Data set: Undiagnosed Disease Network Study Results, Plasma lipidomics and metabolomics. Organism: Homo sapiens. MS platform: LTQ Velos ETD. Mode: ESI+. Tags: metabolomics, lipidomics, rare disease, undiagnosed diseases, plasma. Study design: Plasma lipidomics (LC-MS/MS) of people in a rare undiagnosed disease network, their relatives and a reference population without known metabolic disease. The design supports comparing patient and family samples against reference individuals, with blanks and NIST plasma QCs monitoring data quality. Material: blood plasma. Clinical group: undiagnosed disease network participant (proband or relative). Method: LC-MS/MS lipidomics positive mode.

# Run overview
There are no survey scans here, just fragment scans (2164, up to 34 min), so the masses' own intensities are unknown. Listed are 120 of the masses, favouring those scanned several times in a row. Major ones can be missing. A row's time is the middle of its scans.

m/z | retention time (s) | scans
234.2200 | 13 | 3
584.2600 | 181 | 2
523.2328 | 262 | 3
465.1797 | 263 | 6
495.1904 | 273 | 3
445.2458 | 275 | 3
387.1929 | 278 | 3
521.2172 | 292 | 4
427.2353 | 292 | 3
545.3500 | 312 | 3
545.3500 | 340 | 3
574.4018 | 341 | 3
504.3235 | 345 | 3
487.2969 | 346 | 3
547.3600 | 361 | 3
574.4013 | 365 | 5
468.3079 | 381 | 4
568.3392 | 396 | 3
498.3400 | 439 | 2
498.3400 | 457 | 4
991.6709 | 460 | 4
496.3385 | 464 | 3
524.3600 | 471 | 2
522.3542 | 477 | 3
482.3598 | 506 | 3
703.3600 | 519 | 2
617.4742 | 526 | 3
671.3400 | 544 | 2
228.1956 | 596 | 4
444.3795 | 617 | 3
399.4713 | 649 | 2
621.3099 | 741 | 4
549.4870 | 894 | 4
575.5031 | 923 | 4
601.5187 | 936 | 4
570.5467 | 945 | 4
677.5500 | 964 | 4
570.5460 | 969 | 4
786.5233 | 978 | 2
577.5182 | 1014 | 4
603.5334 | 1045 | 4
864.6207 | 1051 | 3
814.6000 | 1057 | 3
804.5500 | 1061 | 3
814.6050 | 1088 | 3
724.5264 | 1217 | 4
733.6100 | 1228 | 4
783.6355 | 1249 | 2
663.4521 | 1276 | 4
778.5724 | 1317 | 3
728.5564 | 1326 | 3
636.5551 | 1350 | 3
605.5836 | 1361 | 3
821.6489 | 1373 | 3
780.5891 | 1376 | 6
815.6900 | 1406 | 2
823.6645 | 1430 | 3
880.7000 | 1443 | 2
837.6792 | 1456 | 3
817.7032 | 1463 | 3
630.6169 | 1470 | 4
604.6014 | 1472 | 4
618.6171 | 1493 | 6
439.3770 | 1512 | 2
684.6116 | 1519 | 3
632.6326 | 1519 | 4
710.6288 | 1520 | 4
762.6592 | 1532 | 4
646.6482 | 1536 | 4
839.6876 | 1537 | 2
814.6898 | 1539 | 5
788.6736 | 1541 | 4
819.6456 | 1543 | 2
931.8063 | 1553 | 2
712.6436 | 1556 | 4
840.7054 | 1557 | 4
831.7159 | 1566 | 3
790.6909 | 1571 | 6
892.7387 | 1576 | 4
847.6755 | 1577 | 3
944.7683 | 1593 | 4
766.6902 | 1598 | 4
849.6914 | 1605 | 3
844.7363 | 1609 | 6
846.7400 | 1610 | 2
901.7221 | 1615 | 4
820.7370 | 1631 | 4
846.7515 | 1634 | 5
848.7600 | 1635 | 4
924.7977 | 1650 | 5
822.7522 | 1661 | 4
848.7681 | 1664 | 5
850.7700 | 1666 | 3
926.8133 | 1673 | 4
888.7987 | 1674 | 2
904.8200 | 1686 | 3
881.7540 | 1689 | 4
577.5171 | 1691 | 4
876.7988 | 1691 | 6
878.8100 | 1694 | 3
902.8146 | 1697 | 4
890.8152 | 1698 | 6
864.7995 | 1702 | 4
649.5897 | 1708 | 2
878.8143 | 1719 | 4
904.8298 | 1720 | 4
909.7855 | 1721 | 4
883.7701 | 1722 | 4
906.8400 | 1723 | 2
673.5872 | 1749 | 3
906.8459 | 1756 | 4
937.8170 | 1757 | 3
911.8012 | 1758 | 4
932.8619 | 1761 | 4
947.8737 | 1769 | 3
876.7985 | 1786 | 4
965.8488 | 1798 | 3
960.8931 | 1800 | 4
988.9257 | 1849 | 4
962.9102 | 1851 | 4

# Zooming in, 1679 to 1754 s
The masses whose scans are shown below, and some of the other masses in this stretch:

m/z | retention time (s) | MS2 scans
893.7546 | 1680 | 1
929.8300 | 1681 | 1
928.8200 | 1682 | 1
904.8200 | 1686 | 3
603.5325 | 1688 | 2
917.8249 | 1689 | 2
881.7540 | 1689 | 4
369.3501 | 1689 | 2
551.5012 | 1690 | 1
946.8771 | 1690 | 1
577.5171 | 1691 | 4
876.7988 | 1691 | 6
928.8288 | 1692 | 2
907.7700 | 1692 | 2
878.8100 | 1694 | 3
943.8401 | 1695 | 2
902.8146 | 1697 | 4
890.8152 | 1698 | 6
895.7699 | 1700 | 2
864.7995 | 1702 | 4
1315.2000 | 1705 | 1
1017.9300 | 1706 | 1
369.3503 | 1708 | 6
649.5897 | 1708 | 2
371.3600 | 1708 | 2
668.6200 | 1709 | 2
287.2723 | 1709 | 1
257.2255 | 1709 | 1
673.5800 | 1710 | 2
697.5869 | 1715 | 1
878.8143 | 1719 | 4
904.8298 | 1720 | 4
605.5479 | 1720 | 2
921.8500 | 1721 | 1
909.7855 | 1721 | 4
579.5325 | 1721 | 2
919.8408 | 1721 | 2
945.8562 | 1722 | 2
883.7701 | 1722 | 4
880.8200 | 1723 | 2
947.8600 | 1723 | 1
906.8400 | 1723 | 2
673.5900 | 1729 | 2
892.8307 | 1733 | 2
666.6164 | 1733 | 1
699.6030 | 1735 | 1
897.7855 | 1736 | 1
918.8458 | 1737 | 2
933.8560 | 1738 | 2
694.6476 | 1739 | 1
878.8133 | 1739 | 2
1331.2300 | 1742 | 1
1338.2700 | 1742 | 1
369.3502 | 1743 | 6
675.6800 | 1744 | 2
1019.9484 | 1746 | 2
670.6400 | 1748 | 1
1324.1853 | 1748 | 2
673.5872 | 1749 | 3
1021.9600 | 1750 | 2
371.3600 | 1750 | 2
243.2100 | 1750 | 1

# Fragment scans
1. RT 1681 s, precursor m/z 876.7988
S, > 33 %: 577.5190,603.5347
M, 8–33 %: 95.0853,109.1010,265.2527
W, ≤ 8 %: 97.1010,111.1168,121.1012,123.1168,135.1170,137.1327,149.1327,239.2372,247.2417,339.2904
Level 3: TG 52:2 | C55H102O6 | [M+NH4]+.
Fragment ions:
m/z 95.0853 C7H11+
m/z 97.1010 C7H13+
m/z 109.1010 C8H13+
m/z 121.1012 C9H13+
m/z 123.1168 C9H15+
m/z 135.1170 C10H15+
m/z 239.2372 C16H31O+
m/z 247.2417 C18H31+
m/z 265.2527 C18H33O+
m/z 577.5190 C37H69O4+
m/z 603.5347 C39H71O4+

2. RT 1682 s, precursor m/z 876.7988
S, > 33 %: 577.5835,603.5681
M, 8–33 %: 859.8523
Ion formula C55H106NO6+; adduct and structure open. A better scan would help confirm this.

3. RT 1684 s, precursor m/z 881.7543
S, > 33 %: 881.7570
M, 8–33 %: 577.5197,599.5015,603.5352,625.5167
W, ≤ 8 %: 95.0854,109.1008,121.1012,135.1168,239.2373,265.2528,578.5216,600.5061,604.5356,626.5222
Elutes with scan 1, and the two masses fit one molecule, C55H102O6, as [M+NH4]+ there and [M+Na]+ here. That would make the ion C55H102NaO6+.
Fragment ions:
m/z 95.0854 C7H11+
m/z 109.1008 C8H13+
m/z 135.1168 C10H15+
m/z 239.2373 C16H31O+
m/z 265.2528 C18H33O+
m/z 577.5197 C37H69O4+
m/z 603.5352 C39H71O4+
m/z 625.5167 C39H70NaO4+
m/z 881.7570 precursor

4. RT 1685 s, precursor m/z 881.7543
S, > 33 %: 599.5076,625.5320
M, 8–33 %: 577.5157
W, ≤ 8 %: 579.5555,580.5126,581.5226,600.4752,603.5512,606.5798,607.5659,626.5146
Comes out with scan 1, and the two masses fit one molecule, C55H102O6, as [M+NH4]+ there and [M+Na]+ here. So this ion is probably C55H102NaO6+.

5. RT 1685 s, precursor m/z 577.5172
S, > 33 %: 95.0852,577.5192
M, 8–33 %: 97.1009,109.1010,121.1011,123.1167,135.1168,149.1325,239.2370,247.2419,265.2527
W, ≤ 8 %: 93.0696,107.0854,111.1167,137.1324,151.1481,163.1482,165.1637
Ion formula C37H69O4+; adduct and structure open. Estimated probability 1.00.
Fragment ions:
m/z 93.0696 C7H9+
m/z 95.0852 C7H11+
m/z 97.1009 C7H13+
m/z 107.0854 C8H11+
m/z 109.1010 C8H13+
m/z 111.1167 C8H15+
m/z 121.1011 C9H13+
m/z 123.1167 C9H15+
m/z 135.1168 C10H15+
m/z 137.1324 C10H17+
m/z 149.1325 C11H17+
m/z 151.1481 C11H19+
m/z 163.1482 C12H19+
m/z 165.1637 C12H21+
m/z 239.2370 C16H31O+
m/z 247.2419 C18H31+
m/z 265.2527 C18H33O+
m/z 577.5192 precursor

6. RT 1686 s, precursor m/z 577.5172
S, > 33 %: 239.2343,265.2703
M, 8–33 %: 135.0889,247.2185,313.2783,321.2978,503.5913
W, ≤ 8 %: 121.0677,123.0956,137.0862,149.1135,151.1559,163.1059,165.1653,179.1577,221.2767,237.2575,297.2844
Ion formula C37H69O4+; adduct and structure open. A better scan would help confirm this. Some main peaks are unassigned, so the spectrum may be mixed.

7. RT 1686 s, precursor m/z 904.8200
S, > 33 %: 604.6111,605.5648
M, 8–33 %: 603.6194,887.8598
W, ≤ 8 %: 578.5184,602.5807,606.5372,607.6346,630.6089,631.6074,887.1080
Best ion formula, uncertain: C57H108NO6+. The selected precursor is its M+2 isotope peak.

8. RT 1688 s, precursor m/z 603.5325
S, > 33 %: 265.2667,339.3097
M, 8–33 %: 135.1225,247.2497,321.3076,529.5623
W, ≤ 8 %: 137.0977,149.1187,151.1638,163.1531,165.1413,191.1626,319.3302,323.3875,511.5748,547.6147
Ion formula C39H71O4+; adduct and structure open. A better scan would help confirm this. Some main peaks are unassigned, so the spectrum may be mixed.

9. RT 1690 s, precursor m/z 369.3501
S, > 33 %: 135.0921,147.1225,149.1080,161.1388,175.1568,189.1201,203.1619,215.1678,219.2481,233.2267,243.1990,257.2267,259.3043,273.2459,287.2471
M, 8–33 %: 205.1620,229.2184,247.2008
Ion formula C27H45+; adduct and structure open. A better scan would help confirm this. Some main peaks are unassigned, so the spectrum may be mixed.

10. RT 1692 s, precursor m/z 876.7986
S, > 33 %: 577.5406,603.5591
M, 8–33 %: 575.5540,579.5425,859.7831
Ion formula C55H106NO6+; adduct and structure open. A better scan would help confirm this. Estimated probability 0.94.
Fragment ions:
m/z 603.5591 C39H73NO3+•

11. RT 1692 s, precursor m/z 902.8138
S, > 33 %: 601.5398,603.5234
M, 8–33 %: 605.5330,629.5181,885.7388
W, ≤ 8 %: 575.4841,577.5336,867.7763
Best ion formula, uncertain: C57H108NO6+. Estimated probability 0.87.
Fragment ions:
m/z 601.5398 C36H73O6+
m/z 603.5234 C38H69NO4+•

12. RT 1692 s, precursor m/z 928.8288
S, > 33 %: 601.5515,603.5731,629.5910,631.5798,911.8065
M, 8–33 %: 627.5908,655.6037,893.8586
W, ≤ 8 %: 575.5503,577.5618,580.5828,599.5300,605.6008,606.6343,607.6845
Ion formula C59H110NO6+; adduct and structure open. A better scan would help confirm this.

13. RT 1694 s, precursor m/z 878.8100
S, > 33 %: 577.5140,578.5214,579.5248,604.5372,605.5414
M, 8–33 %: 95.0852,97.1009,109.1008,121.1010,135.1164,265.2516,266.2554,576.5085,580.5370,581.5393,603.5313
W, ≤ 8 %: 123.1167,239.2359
Best ion formula, uncertain: C55H106NO6+. The selected precursor is its M+2 isotope peak.

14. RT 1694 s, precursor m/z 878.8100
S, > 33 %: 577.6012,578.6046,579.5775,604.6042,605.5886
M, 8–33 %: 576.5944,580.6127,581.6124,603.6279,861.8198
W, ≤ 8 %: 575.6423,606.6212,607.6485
Best ion formula, uncertain: C55H106NO6+. The selected precursor is its M+2 isotope peak.

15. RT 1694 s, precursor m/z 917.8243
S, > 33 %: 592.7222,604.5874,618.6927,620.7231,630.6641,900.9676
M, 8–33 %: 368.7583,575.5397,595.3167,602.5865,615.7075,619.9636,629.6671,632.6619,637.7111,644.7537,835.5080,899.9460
Best ion formula, uncertain: C57H109N2O6+. Another ion of the same compound would help confirm this.

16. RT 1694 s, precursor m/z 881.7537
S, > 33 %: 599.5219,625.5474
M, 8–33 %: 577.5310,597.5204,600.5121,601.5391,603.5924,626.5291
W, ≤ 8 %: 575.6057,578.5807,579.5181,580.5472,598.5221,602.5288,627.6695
This mass peaks at the same time as that of scan 1, and the two masses fit one molecule, C55H102O6, as [M+NH4]+ there and [M+Na]+ here. So this ion is probably C55H102NaO6+.
Fragment ions:
m/z 577.5310 C39H70NaO+
m/z 597.5204 C38H70NaO3+
m/z 599.5219 C36H71O6+
m/z 600.5121 C39H68O4+•
m/z 601.5391 C36H73O6+

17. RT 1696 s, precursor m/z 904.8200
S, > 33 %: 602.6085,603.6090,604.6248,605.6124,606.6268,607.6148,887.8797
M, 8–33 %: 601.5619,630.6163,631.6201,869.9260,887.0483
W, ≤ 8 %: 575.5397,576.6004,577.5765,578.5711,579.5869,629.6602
Best ion formula, uncertain: C57H108NO6+. The selected precursor is its M+2 isotope peak.

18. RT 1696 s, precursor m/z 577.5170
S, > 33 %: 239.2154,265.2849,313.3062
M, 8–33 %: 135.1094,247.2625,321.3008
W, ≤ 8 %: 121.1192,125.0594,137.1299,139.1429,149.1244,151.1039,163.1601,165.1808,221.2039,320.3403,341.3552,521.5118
Ion formula C37H69O4+; adduct and structure open. A better scan would help confirm this. Some main peaks are unassigned, so the spectrum may be mixed.

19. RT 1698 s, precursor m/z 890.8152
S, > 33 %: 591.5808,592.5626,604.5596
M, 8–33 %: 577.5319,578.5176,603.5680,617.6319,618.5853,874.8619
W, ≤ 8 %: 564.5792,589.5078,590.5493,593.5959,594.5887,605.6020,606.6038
Best ion formula, uncertain: C56H108NO6+.

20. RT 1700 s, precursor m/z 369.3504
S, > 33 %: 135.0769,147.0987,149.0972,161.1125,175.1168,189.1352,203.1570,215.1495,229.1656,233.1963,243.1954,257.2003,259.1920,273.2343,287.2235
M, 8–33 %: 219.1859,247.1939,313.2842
Best ion formula, uncertain: C27H45+. A better scan would help confirm this. Some main peaks are unassigned, so the spectrum may be mixed.

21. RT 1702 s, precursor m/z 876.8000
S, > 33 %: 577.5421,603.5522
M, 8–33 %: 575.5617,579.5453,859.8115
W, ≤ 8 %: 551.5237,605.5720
Ion formula C55H106NO6+; adduct and structure open. A better scan would help confirm this. Estimated probability 0.96.

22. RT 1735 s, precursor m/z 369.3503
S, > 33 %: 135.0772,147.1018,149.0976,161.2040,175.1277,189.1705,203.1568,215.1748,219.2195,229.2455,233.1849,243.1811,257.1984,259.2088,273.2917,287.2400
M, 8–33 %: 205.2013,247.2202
Ion formula C27H45+; adduct and structure open. A better scan would help confirm this. Some main peaks are unassigned, so the spectrum may be mixed.

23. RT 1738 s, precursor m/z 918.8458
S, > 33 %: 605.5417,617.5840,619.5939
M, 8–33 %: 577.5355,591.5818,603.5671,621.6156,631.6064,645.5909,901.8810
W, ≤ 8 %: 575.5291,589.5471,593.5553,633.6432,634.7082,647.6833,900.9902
Ion formula C58H112NO6+; adduct and structure open. A better scan would help confirm this.

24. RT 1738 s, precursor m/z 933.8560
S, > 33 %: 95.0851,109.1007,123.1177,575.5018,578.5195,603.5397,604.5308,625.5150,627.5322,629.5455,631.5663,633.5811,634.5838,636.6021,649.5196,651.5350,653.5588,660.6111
Best ion formula, uncertain: C58H113N2O6+. A better scan would help confirm this. Estimated probability 0.75.
Fragment ions:
m/z 95.0851 C7H11+
m/z 109.1007 C8H13+
m/z 123.1177 C9H15+
m/z 575.5018 C37H67O4+
m/z 604.5308 C38H70NO4+
m/z 625.5150 C36H69N2O6+
m/z 627.5322 C36H71N2O6+
m/z 629.5455 C36H73N2O6+
m/z 631.5663 C41H75O4+
m/z 633.5811 C41H77O4+
m/z 660.6111 C39H82NO6+

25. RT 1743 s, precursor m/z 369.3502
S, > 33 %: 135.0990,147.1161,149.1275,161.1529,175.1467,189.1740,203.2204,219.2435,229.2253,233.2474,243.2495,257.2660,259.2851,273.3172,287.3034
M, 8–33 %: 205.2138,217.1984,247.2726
Best ion formula, uncertain: C27H45+. A better scan would help confirm this. Some main peaks are unassigned, so the spectrum may be mixed.

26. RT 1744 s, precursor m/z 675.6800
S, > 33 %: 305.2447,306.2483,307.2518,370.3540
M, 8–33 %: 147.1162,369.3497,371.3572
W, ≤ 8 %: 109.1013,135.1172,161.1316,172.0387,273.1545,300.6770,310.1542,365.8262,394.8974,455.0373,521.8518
Fragments with one fitting formula: 147.1162 C11H15+, 135.1172 C10H15+, 109.1013 C8H13+.

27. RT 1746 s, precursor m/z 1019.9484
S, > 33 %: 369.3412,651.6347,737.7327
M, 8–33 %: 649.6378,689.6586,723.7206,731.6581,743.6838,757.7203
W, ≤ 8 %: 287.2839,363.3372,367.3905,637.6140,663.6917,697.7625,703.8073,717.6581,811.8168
Best ion formula, uncertain: C72H123O2+. A better scan would help confirm this. Some main peaks are unassigned, so the spectrum may be mixed.

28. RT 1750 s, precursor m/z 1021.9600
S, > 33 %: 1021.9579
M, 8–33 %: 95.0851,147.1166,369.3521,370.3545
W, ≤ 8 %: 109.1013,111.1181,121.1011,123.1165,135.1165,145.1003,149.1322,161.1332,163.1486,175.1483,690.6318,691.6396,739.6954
Best ion formula, uncertain: C72H123O2+. The selected precursor is its M+2 isotope peak. Estimated probability 0.58.

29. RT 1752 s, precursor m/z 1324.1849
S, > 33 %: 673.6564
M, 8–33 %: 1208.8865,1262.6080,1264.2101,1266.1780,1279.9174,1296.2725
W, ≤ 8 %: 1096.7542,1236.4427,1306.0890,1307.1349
Best ion formula, uncertain: C90H156NaO4+. Another ion of the same compound would help confirm this. Some main peaks are unassigned, so the spectrum may be mixed.

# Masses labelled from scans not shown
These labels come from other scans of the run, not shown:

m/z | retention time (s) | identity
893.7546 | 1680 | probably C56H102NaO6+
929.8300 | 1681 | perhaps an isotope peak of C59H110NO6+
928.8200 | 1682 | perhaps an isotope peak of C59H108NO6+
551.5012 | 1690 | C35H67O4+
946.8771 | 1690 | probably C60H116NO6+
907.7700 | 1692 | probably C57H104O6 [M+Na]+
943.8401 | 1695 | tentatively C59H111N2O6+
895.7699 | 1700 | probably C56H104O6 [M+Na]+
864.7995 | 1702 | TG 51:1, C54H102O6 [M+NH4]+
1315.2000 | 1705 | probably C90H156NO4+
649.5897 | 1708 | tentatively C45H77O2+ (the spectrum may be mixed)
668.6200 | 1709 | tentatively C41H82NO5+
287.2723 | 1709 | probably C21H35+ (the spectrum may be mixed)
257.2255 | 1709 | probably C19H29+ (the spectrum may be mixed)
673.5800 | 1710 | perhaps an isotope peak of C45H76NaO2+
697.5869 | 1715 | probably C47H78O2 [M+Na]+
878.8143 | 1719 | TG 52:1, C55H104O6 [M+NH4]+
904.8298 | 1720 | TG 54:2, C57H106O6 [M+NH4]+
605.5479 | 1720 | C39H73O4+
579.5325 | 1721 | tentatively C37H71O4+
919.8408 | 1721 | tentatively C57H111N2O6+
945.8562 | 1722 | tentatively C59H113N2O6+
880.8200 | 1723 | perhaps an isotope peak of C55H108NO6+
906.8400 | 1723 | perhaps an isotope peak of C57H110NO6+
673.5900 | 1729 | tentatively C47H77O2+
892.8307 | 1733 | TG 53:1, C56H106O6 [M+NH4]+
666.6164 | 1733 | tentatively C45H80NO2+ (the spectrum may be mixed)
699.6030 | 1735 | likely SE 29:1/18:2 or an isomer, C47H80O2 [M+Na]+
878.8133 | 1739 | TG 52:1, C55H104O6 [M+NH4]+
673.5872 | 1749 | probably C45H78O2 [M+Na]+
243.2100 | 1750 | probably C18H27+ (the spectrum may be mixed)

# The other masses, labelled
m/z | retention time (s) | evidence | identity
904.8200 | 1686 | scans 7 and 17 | perhaps an isotope peak of C57H108NO6+
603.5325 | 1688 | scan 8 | probably C39H71O4+ (the spectrum may be mixed)
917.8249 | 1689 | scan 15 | tentatively C57H109N2O6+
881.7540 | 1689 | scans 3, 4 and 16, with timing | probably [M+Na]+ of the molecule that gives 876.7988 (TG 52:2)
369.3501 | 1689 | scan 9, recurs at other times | probably C27H45+ (the spectrum may be mixed) (perhaps background, or a peak's tail)
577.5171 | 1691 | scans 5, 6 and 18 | C37H69O4+
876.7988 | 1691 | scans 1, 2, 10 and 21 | TG 52:2, C55H102O6 [M+NH4]+
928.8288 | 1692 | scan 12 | probably C59H110NO6+
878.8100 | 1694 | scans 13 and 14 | perhaps an isotope peak of C55H106NO6+
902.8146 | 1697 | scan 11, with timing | probably [M+NH4]+ of the molecule that gives 907.7700 (C57H104O6)
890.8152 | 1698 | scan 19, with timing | probably [M+NH4]+ of the molecule that gives 895.7699 (C56H104O6)
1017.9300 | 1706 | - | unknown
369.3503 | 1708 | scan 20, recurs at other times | tentatively C27H45+ (the spectrum may be mixed) (perhaps background, or a peak's tail)
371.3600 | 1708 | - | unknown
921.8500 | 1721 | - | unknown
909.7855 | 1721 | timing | probably [M+Na]+ of the molecule that gives 904.8298 (TG 54:2)
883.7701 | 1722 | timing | probably [M+Na]+ of the molecule that gives 878.8143 (TG 52:1)
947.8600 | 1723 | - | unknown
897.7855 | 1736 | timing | probably [M+Na]+ of the molecule that gives 892.8307 (TG 53:1)
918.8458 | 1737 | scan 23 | probably C58H112NO6+
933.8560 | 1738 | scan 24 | tentatively C58H113N2O6+
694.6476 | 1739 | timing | probably [M+NH4]+ of the molecule that gives 699.6030 (likely SE 29:1/18:2 or an isomer)
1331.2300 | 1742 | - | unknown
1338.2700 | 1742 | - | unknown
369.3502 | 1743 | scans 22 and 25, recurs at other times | probably C27H45+ (the spectrum may be mixed) (perhaps background, or a peak's tail)
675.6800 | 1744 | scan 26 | unknown
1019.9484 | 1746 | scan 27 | tentatively C72H123O2+ (the spectrum may be mixed)
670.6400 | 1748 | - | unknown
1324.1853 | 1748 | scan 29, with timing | probably [2M+Na]+ of the molecule that gives 673.5872 (C45H78O2)
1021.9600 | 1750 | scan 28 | perhaps an isotope peak of C72H123O2+
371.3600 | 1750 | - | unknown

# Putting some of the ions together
- At 1691 s, 2 masses probably come from one molecule, TG 52:2 (C55H102O6): 876.7988 [M+NH4]+ and 881.7540 [M+Na]+.
- At 1692 s, 2 masses probably come from one molecule, C57H104O6: 907.7700 [M+Na]+ and 902.8146 [M+NH4]+.
- At 1700 s, 2 masses probably come from one molecule, C56H104O6: 895.7699 [M+Na]+ and 890.8152 [M+NH4]+.
- At 1719 s, 2 masses probably come from one molecule, TG 52:1 (C55H104O6): 878.8143 [M+NH4]+ and 883.7701 [M+Na]+.
- At 1720 s, 2 masses probably come from one molecule, TG 54:2 (C57H106O6): 904.8298 [M+NH4]+ and 909.7855 [M+Na]+.
- At 1733 s, 2 masses probably come from one molecule, TG 53:1 (C56H106O6): 892.8307 [M+NH4]+ and 897.7855 [M+Na]+.
- At 1735 s, 2 masses probably come from one molecule, likely SE 29:1/18:2 or an isomer (C47H80O2): 699.6030 [M+Na]+ and 694.6476 [M+NH4]+.
- At 1749 s, 2 masses probably come from one molecule, C45H78O2: 673.5872 [M+Na]+ and 1324.1853 [2M+Na]+.